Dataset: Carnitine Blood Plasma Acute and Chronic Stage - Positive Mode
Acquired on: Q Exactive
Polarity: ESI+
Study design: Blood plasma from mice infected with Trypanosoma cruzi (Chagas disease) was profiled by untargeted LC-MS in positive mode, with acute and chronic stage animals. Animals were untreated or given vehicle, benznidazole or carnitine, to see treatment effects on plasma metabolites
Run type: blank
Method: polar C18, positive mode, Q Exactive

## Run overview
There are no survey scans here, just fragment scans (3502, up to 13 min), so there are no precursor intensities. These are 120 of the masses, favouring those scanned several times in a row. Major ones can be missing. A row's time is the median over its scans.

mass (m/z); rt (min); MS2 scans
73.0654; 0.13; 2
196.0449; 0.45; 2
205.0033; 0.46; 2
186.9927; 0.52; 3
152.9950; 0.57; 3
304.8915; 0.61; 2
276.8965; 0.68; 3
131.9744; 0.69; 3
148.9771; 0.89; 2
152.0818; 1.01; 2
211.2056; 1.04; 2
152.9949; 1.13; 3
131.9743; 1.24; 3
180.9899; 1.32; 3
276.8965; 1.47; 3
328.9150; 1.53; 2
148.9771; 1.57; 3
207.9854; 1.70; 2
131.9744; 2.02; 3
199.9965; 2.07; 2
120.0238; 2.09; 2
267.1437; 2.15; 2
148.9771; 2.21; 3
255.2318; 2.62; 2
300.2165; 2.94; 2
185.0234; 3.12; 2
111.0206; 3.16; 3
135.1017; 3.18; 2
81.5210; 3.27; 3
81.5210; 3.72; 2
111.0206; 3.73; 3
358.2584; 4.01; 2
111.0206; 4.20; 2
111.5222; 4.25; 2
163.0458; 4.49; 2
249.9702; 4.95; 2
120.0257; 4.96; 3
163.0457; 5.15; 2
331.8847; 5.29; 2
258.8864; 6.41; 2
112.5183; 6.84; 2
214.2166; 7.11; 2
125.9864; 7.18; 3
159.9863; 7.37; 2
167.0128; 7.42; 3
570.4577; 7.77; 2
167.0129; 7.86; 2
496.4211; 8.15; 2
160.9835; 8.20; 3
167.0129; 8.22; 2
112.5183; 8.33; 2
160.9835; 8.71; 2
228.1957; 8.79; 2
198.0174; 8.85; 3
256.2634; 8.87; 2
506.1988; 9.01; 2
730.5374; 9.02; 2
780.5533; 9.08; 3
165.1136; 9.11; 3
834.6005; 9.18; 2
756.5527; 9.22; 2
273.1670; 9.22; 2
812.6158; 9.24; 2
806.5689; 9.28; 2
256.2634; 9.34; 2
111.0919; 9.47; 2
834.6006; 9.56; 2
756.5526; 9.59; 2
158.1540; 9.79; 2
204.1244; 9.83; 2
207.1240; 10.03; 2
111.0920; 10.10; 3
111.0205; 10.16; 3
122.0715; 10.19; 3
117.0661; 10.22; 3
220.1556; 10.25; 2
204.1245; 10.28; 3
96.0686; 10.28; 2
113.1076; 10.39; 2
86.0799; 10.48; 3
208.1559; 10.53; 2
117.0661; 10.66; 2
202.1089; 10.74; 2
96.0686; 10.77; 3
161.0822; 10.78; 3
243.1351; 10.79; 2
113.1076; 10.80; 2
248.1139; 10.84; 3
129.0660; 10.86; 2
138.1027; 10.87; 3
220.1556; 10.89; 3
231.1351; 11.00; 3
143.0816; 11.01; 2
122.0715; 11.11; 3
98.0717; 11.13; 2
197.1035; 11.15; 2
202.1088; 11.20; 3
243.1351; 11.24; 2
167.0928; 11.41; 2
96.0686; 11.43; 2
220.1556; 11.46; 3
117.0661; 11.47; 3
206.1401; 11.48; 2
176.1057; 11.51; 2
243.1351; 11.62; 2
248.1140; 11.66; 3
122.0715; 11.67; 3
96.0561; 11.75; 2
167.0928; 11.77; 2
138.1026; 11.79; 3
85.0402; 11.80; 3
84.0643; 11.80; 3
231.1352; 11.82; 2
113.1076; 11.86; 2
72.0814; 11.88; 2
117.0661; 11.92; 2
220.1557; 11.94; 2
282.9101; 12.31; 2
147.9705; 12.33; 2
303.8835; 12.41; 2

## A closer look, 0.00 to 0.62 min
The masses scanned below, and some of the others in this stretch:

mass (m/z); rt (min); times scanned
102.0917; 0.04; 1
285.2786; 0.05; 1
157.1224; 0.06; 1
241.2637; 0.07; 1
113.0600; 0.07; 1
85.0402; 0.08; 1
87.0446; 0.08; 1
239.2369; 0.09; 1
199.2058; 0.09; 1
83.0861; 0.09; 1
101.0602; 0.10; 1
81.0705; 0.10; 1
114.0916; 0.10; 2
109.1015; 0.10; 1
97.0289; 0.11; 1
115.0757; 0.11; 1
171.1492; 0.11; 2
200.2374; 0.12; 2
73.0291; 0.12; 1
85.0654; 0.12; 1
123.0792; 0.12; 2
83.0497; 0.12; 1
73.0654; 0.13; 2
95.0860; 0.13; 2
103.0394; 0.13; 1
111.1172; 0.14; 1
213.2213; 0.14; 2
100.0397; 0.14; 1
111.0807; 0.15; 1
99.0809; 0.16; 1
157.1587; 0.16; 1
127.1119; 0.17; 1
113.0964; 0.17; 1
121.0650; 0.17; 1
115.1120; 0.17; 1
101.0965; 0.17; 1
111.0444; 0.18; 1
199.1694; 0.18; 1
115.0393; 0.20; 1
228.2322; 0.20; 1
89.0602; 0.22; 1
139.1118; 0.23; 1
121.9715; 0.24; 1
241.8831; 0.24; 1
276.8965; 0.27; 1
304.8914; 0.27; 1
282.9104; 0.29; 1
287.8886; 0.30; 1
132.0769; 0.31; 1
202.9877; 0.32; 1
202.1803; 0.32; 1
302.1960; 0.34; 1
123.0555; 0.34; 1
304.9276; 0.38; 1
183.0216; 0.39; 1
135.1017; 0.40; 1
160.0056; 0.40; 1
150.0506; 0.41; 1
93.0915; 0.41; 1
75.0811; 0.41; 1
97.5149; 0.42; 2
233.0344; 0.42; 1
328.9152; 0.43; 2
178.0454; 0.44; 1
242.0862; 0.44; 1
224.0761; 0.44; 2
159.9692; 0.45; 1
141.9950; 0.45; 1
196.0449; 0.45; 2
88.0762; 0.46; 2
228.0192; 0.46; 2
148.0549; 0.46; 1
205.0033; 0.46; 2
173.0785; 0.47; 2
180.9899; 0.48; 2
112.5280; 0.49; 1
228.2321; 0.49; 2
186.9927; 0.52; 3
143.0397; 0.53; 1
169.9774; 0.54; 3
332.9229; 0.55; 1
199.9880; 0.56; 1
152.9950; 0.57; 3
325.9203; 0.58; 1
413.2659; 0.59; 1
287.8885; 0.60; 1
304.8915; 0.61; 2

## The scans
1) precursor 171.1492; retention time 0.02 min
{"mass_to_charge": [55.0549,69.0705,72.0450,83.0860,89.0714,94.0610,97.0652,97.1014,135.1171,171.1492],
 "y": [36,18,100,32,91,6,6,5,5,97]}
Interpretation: Likely formula C9H18N2O ([M+H]+, ion C9H19N2O+).
Structure candidates for C9H18N2O [M+H]+, most likely first:
3-Cyclohexyl-1,1-dimethylurea, CN(C)C(=O)NC1CCCCC1, p=24%
not listed, p=76%
Annotated peaks:
55.0549 = C4H7+
69.0705 = C5H9+
72.0450 = C3H6NO+
83.0860 = C6H11+
89.0714 = C3H9N2O+
97.0652 = C6H9O+
97.1014 = C7H13+
171.1492 = precursor

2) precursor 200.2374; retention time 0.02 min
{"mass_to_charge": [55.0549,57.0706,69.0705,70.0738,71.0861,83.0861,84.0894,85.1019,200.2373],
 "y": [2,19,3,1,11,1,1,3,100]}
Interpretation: Ion formula C13H30N+; adduct and structure open. Likely class: Organonitrogen compounds.
Annotated peaks:
55.0549 = C4H7+
57.0706 = C4H9+
69.0705 = C5H9+
71.0861 = C5H11+
83.0861 = C6H11+
85.1019 = C6H13+
200.2373 = precursor

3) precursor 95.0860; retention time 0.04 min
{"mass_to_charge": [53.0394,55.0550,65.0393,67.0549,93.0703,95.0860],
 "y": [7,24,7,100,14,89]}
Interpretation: Ion formula C7H11+; adduct and structure open.
Annotated peaks:
53.0394 = C4H5+
55.0550 = C4H7+
65.0393 = C5H5+
67.0549 = C5H7+
95.0860 = precursor

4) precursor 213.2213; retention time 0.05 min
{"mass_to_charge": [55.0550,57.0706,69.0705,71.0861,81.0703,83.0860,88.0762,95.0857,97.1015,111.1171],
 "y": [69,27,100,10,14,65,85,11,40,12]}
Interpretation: Likely formula C14H28O ([M+H]+, ion C14H29O+).
Annotated peaks:
55.0550 = C4H7+
57.0706 = C4H9+
69.0705 = C5H9+
71.0861 = C5H11+
81.0703 = C6H9+
83.0860 = C6H11+
95.0857 = C7H11+
97.1015 = C7H13+
111.1171 = C8H15+

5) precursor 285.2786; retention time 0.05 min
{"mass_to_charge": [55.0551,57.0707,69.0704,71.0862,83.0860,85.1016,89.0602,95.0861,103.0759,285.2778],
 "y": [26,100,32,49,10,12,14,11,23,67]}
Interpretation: Formula C18H36O2, ion [M+H]+. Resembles Methyl heptadecanoate (CCCCCCCCCCCCCCCCC(=O)OC) but not peak for peak; possibly an isomer. Chain isomers are possible.
Annotated peaks:
57.0707 = C4H9+
69.0704 = C5H9+
71.0862 = C5H11+
83.0860 = C6H11+
95.0861 = C7H11+
103.0759 = C5H11O2+
285.2778 = precursor

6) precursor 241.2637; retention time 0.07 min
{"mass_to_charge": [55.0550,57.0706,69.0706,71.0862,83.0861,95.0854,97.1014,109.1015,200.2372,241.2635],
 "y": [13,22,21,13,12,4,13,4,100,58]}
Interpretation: Ion formula C15H33N2+; adduct and structure open.
Annotated peaks:
55.0550 = C4H7+
57.0706 = C4H9+
69.0706 = C5H9+
71.0862 = C5H11+
83.0861 = C6H11+
95.0854 = C7H11+
97.1014 = C7H13+
200.2372 = C13H30N+
241.2635 = precursor

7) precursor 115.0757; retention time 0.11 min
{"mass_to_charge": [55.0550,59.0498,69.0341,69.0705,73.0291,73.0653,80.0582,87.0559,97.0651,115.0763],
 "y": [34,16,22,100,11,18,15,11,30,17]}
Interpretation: Likely formula C6H10O2 ([M+H]+, ion C6H11O2+). Likely class: Lactones.
Annotated peaks:
55.0550 = C4H7+
59.0498 = C3H7O+
69.0341 = C4H5O+
69.0705 = C5H9+
73.0291 = C3H5O2+
73.0653 = C4H9O+
97.0651 = C6H9O+
115.0763 = precursor

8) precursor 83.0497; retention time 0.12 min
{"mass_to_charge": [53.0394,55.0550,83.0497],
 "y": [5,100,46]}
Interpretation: Ion formula C5H7O+; adduct and structure open.
Annotated peaks:
53.0394 = C4H5+
55.0550 = C4H7+
83.0497 = precursor

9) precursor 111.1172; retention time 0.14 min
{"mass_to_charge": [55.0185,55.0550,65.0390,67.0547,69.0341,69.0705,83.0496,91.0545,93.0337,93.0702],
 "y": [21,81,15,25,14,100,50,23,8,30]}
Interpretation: Ion formula C8H15+; adduct and structure open.
Annotated peaks:
55.0550 = C4H7+
67.0547 = C5H7+
69.0705 = C5H9+

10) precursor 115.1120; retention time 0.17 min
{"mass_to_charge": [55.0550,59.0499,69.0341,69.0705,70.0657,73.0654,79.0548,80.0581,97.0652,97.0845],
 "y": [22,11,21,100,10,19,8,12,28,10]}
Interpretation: Likely formula C7H14O ([M+H]+, ion C7H15O+). Likely class: Organooxygen compounds.
Annotated peaks:
55.0550 = C4H7+
59.0499 = C3H7O+
69.0705 = C5H9+
73.0654 = C4H9O+

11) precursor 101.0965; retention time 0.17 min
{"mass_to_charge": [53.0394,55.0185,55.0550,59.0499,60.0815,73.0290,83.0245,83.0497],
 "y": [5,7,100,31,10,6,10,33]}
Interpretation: Likely formula C6H12O ([M+H]+, ion C6H13O+).
Structure candidates for C6H12O [M+H]+, most likely first:
3-Hexen-1-ol, CCC=CCCO, p=27%
1-hexen-3-ol, C=CC(O)CCC, p=7%
Methyl isobutyl ketone, CC(=O)CC(C)C, p=6%
3-Methyl-1-penten-3-ol, C=CC(C)(O)CC, p=5%
not listed, p=55%
Annotated peaks:
53.0394 = C4H5+
55.0550 = C4H7+
59.0499 = C3H7O+

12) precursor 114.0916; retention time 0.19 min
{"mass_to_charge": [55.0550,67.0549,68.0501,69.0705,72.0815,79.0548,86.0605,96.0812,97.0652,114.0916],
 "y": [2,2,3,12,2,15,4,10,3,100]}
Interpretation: Ion formula C6H12NO+; adduct and structure open.
Annotated peaks:
55.0550 = C4H7+
67.0549 = C5H7+
68.0501 = C4H6N+
69.0705 = C5H9+
72.0815 = C4H10N+
79.0548 = C6H7+
86.0605 = C4H8NO+
96.0812 = C6H10N+
97.0652 = C6H9O+
114.0916 = precursor

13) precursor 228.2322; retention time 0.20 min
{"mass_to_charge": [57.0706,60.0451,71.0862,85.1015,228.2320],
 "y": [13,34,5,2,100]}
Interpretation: Likely formula C14H29NO ([M+H]+, ion C14H30NO+).
Structure candidates for C14H29NO [M+H]+, most likely first:
N-dodecylacetamide, CCCCCCCCCCCCNC(C)=O, p=48%
not listed, p=52%
Annotated peaks:
57.0706 = C4H9+
60.0451 = C2H6NO+
71.0862 = C5H11+
85.1015 = C6H13+
228.2320 = precursor

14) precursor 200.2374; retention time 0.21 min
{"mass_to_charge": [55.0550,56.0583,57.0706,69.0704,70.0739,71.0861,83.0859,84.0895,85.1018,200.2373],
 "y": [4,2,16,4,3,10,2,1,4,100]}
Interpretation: Ion formula C13H30N+; adduct and structure open.
Annotated peaks:
55.0550 = C4H7+
57.0706 = C4H9+
69.0704 = C5H9+
71.0861 = C5H11+
83.0859 = C6H11+
85.1018 = C6H13+
200.2373 = precursor

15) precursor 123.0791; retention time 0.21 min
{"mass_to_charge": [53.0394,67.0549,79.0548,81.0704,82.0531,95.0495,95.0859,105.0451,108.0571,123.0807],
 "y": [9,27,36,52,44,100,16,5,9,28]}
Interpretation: Ion formula C8H11O+; adduct and structure open.
Annotated peaks:
53.0394 = C4H5+
67.0549 = C5H7+
79.0548 = C6H7+
81.0704 = C6H9+
95.0495 = C6H7O+
95.0859 = C7H11+
123.0807 = precursor

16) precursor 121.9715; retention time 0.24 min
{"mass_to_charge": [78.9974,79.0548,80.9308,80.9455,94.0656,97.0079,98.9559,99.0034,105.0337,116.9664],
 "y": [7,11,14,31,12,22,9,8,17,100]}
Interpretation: No confident formula. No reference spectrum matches.

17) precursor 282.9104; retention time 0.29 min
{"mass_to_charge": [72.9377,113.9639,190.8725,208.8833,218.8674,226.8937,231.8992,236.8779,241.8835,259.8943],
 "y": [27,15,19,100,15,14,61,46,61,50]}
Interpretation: Likely inorganic or metal-containing ion.

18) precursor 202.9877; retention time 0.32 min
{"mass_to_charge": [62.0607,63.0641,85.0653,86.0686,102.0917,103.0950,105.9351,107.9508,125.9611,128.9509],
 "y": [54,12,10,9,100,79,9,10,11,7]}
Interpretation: No confident formula. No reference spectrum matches.

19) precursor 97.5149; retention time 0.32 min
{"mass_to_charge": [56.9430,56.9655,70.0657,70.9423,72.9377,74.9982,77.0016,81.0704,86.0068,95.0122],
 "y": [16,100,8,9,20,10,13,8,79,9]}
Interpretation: No confident formula. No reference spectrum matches.

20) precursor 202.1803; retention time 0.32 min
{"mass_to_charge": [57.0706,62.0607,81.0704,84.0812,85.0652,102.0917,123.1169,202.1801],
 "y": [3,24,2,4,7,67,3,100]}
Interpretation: [M+H]+ of 4-Hydroxy-1-(2-hydroxyethyl)-2,2,6,6-tetramethylpiperidine (C11H23NO2); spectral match. CC1(C)CC(O)CC(C)(C)N1CCO.
Annotated peaks:
57.0706 = C4H9+
62.0607 = C2H8NO+
81.0704 = C6H9+
84.0812 = C5H10N+ tetrahydropyridinium (piperidine type)
85.0652 = C5H9O+
102.0917 = C5H12NO+
123.1169 = C9H15+
202.1801 = precursor

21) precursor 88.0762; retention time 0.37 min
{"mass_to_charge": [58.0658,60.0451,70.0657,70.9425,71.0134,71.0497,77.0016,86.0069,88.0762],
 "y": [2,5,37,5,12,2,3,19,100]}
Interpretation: Likely formula C4H9NO ([M+H]+, ion C4H10NO+).
Structure candidates for C4H9NO [M+H]+, most likely first:
2-(1-Aziridinyl)ethanol, OCCN1CC1, p=35%
Dimethylacetamide, CC(=O)N(C)C, p=6%
Butyramide, CCCC(N)=O, p=5%
Morpholine, C1COCCN1, p=3%
not listed, p=51%
Annotated peaks:
58.0658 = C3H8N+
60.0451 = C2H6NO+
70.0657 = C4H8N+
71.0497 = C4H7O+
88.0762 = precursor

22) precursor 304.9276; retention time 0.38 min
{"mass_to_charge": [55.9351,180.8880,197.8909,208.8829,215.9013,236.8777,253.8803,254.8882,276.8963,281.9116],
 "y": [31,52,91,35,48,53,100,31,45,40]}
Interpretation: Likely inorganic or metal-containing ion.

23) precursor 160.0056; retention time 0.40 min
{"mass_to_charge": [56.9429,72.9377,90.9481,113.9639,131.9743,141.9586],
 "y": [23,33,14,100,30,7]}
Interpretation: Precursor loses C2H4 to 131.9743, C2H6O to 113.9639. No confident formula. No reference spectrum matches.

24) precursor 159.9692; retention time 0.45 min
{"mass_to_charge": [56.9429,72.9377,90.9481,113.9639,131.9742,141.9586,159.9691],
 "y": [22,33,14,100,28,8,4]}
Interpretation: Likely inorganic or metal-containing ion.

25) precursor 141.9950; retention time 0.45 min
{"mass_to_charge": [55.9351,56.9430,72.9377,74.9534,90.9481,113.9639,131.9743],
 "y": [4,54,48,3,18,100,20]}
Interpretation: Likely inorganic or metal-containing ion.

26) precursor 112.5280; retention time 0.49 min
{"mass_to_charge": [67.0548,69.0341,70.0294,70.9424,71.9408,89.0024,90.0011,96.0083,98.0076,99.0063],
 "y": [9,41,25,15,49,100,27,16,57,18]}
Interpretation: No confident formula. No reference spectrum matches.

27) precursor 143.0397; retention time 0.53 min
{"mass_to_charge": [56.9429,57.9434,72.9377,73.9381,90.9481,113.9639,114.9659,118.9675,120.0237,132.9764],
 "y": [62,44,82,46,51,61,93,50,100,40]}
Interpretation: No confident formula. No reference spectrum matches.

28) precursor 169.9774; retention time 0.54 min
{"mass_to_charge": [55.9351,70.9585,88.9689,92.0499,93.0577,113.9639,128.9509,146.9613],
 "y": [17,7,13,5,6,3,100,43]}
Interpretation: Likely inorganic or metal-containing ion.

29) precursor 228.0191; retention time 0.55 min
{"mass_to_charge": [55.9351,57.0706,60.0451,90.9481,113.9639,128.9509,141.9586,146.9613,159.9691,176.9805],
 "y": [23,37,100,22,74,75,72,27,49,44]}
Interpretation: Likely inorganic or metal-containing ion.

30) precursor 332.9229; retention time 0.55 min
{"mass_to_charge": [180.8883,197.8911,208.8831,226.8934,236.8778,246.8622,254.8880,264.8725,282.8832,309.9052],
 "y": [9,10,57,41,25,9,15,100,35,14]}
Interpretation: Likely inorganic or metal-containing ion.

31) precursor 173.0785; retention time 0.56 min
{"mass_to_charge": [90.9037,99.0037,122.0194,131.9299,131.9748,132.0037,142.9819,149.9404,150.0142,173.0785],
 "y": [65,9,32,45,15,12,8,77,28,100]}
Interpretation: Likely inorganic or metal-containing ion. A better scan would help confirm this.

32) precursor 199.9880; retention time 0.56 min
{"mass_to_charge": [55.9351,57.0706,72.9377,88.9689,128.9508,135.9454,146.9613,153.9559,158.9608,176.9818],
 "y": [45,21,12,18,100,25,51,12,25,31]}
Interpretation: Likely inorganic or metal-containing ion.

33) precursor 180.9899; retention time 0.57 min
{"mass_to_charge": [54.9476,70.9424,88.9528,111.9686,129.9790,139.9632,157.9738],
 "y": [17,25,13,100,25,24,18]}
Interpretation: Likely inorganic or metal-containing ion.

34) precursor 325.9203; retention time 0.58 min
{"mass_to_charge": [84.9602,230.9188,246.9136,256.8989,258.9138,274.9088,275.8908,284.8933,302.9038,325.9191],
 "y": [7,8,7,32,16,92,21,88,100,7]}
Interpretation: Likely inorganic or metal-containing ion.

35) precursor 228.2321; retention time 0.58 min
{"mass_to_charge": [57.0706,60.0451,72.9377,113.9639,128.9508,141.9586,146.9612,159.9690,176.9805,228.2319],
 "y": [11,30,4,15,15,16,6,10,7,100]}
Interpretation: Best ion formula, uncertain: C14H30NO+.

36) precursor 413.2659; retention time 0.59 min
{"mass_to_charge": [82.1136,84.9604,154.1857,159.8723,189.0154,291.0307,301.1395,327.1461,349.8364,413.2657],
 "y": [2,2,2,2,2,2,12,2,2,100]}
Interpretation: Best ion formula, uncertain: C24H38NaO4+.

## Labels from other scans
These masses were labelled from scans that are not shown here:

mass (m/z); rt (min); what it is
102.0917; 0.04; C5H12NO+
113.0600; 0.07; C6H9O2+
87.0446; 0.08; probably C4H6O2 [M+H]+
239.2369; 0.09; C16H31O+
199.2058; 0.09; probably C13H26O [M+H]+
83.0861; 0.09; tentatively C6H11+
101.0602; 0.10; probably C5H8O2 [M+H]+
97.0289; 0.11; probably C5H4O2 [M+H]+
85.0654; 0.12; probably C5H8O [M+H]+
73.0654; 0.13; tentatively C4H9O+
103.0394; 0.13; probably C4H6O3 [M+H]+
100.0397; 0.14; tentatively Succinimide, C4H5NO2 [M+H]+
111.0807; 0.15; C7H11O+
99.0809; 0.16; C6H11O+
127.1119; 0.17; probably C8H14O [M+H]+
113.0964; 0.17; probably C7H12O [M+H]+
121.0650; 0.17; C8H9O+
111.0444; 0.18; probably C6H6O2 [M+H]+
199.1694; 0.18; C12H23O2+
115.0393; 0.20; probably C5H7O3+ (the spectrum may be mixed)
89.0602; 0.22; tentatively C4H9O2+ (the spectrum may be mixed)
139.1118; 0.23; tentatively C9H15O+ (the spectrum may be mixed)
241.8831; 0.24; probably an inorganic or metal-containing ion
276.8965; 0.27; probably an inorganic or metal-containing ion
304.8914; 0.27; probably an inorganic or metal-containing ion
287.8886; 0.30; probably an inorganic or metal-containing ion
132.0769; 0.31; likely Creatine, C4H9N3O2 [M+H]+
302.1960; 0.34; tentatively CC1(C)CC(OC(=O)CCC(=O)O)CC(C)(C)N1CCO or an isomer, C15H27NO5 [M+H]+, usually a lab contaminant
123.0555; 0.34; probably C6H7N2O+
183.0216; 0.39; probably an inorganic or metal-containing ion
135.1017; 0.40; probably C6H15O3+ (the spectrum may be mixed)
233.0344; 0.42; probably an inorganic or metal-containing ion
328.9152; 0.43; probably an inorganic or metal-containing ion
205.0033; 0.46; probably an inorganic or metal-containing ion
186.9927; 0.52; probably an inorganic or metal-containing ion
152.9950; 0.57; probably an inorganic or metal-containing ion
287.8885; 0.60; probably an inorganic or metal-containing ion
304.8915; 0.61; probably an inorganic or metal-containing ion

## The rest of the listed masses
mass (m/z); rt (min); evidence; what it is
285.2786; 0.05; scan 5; tentatively Methyl heptadecanoate or an isomer, C18H36O2 [M+H]+, often an added standard
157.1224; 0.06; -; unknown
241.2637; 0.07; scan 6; C15H33N2+
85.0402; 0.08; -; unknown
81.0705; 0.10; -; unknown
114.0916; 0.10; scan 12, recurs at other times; C6H12NO+ (perhaps background, or a peak's tail)
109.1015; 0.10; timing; probably [M+H-H2O]+ of the molecule that gives 127.1119 (C8H14O)
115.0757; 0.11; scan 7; probably C6H10O2 [M+H]+
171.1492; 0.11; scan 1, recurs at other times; probably C9H18N2O [M+H]+ (perhaps background, or a peak's tail)
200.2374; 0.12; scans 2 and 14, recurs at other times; C13H30N+ (perhaps background, or a peak's tail)
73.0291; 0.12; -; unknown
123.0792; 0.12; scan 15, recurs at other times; C8H11O+ (perhaps background, or a peak's tail)
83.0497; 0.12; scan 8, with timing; probably [M+H-H2O]+ of the molecule that gives 101.0602 (C5H8O2)
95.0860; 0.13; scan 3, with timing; probably [M+H-H2O]+ of the molecule that gives 113.0964 (C7H12O)
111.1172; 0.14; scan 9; C8H15+
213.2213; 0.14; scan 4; probably C14H28O [M+H]+
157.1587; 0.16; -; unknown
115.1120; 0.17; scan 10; probably C7H14O [M+H]+
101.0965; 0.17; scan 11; probably C6H12O [M+H]+
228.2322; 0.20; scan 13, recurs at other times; probably C14H29NO [M+H]+ (perhaps background, or a peak's tail)
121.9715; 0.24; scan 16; unknown
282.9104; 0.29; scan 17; probably an inorganic or metal-containing ion
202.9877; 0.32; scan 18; unknown
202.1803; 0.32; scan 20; putatively 4-Hydroxy-1-(2-hydroxyethyl)-2,2,6,6-tetramethylpiperidine, C11H23NO2 [M+H]+, usually a lab contaminant
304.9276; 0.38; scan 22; probably an inorganic or metal-containing ion
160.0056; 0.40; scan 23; unknown
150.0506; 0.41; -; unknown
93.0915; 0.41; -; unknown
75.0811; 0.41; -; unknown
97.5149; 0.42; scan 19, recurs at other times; unknown (perhaps background, or a peak's tail)
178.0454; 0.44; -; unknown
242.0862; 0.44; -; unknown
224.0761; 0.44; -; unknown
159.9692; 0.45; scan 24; probably an inorganic or metal-containing ion
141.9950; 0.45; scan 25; probably an inorganic or metal-containing ion
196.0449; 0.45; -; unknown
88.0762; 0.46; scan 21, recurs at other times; probably C4H9NO [M+H]+ (perhaps background, or a peak's tail)
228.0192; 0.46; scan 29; probably an inorganic or metal-containing ion
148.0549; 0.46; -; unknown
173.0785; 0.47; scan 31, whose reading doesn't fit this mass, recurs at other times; unknown (perhaps background, or a peak's tail)
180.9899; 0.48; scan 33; probably an inorganic or metal-containing ion
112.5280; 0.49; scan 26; unknown
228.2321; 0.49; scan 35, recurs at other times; tentatively C14H30NO+ (perhaps background, or a peak's tail)
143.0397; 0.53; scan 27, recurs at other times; unknown (perhaps background, or a peak's tail)
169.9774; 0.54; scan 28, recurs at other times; probably an inorganic or metal-containing ion (perhaps background, or a peak's tail)
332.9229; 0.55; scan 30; probably an inorganic or metal-containing ion
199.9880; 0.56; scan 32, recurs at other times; probably an inorganic or metal-containing ion (perhaps background, or a peak's tail)
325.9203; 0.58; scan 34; probably an inorganic or metal-containing ion
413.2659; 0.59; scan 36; tentatively C24H38NaO4+

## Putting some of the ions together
- At 0.10 min, 2 masses probably come from one molecule, C5H8O2: 101.0602 [M+H]+ and 83.0497 [M+H-H2O]+.
- At 0.17 min, 2 masses probably come from one molecule, C8H14O: 127.1119 [M+H]+ and 109.1015 [M+H-H2O]+.
- At 0.17 min, 2 masses probably come from one molecule, C7H12O: 113.0964 [M+H]+ and 95.0860 [M+H-H2O]+.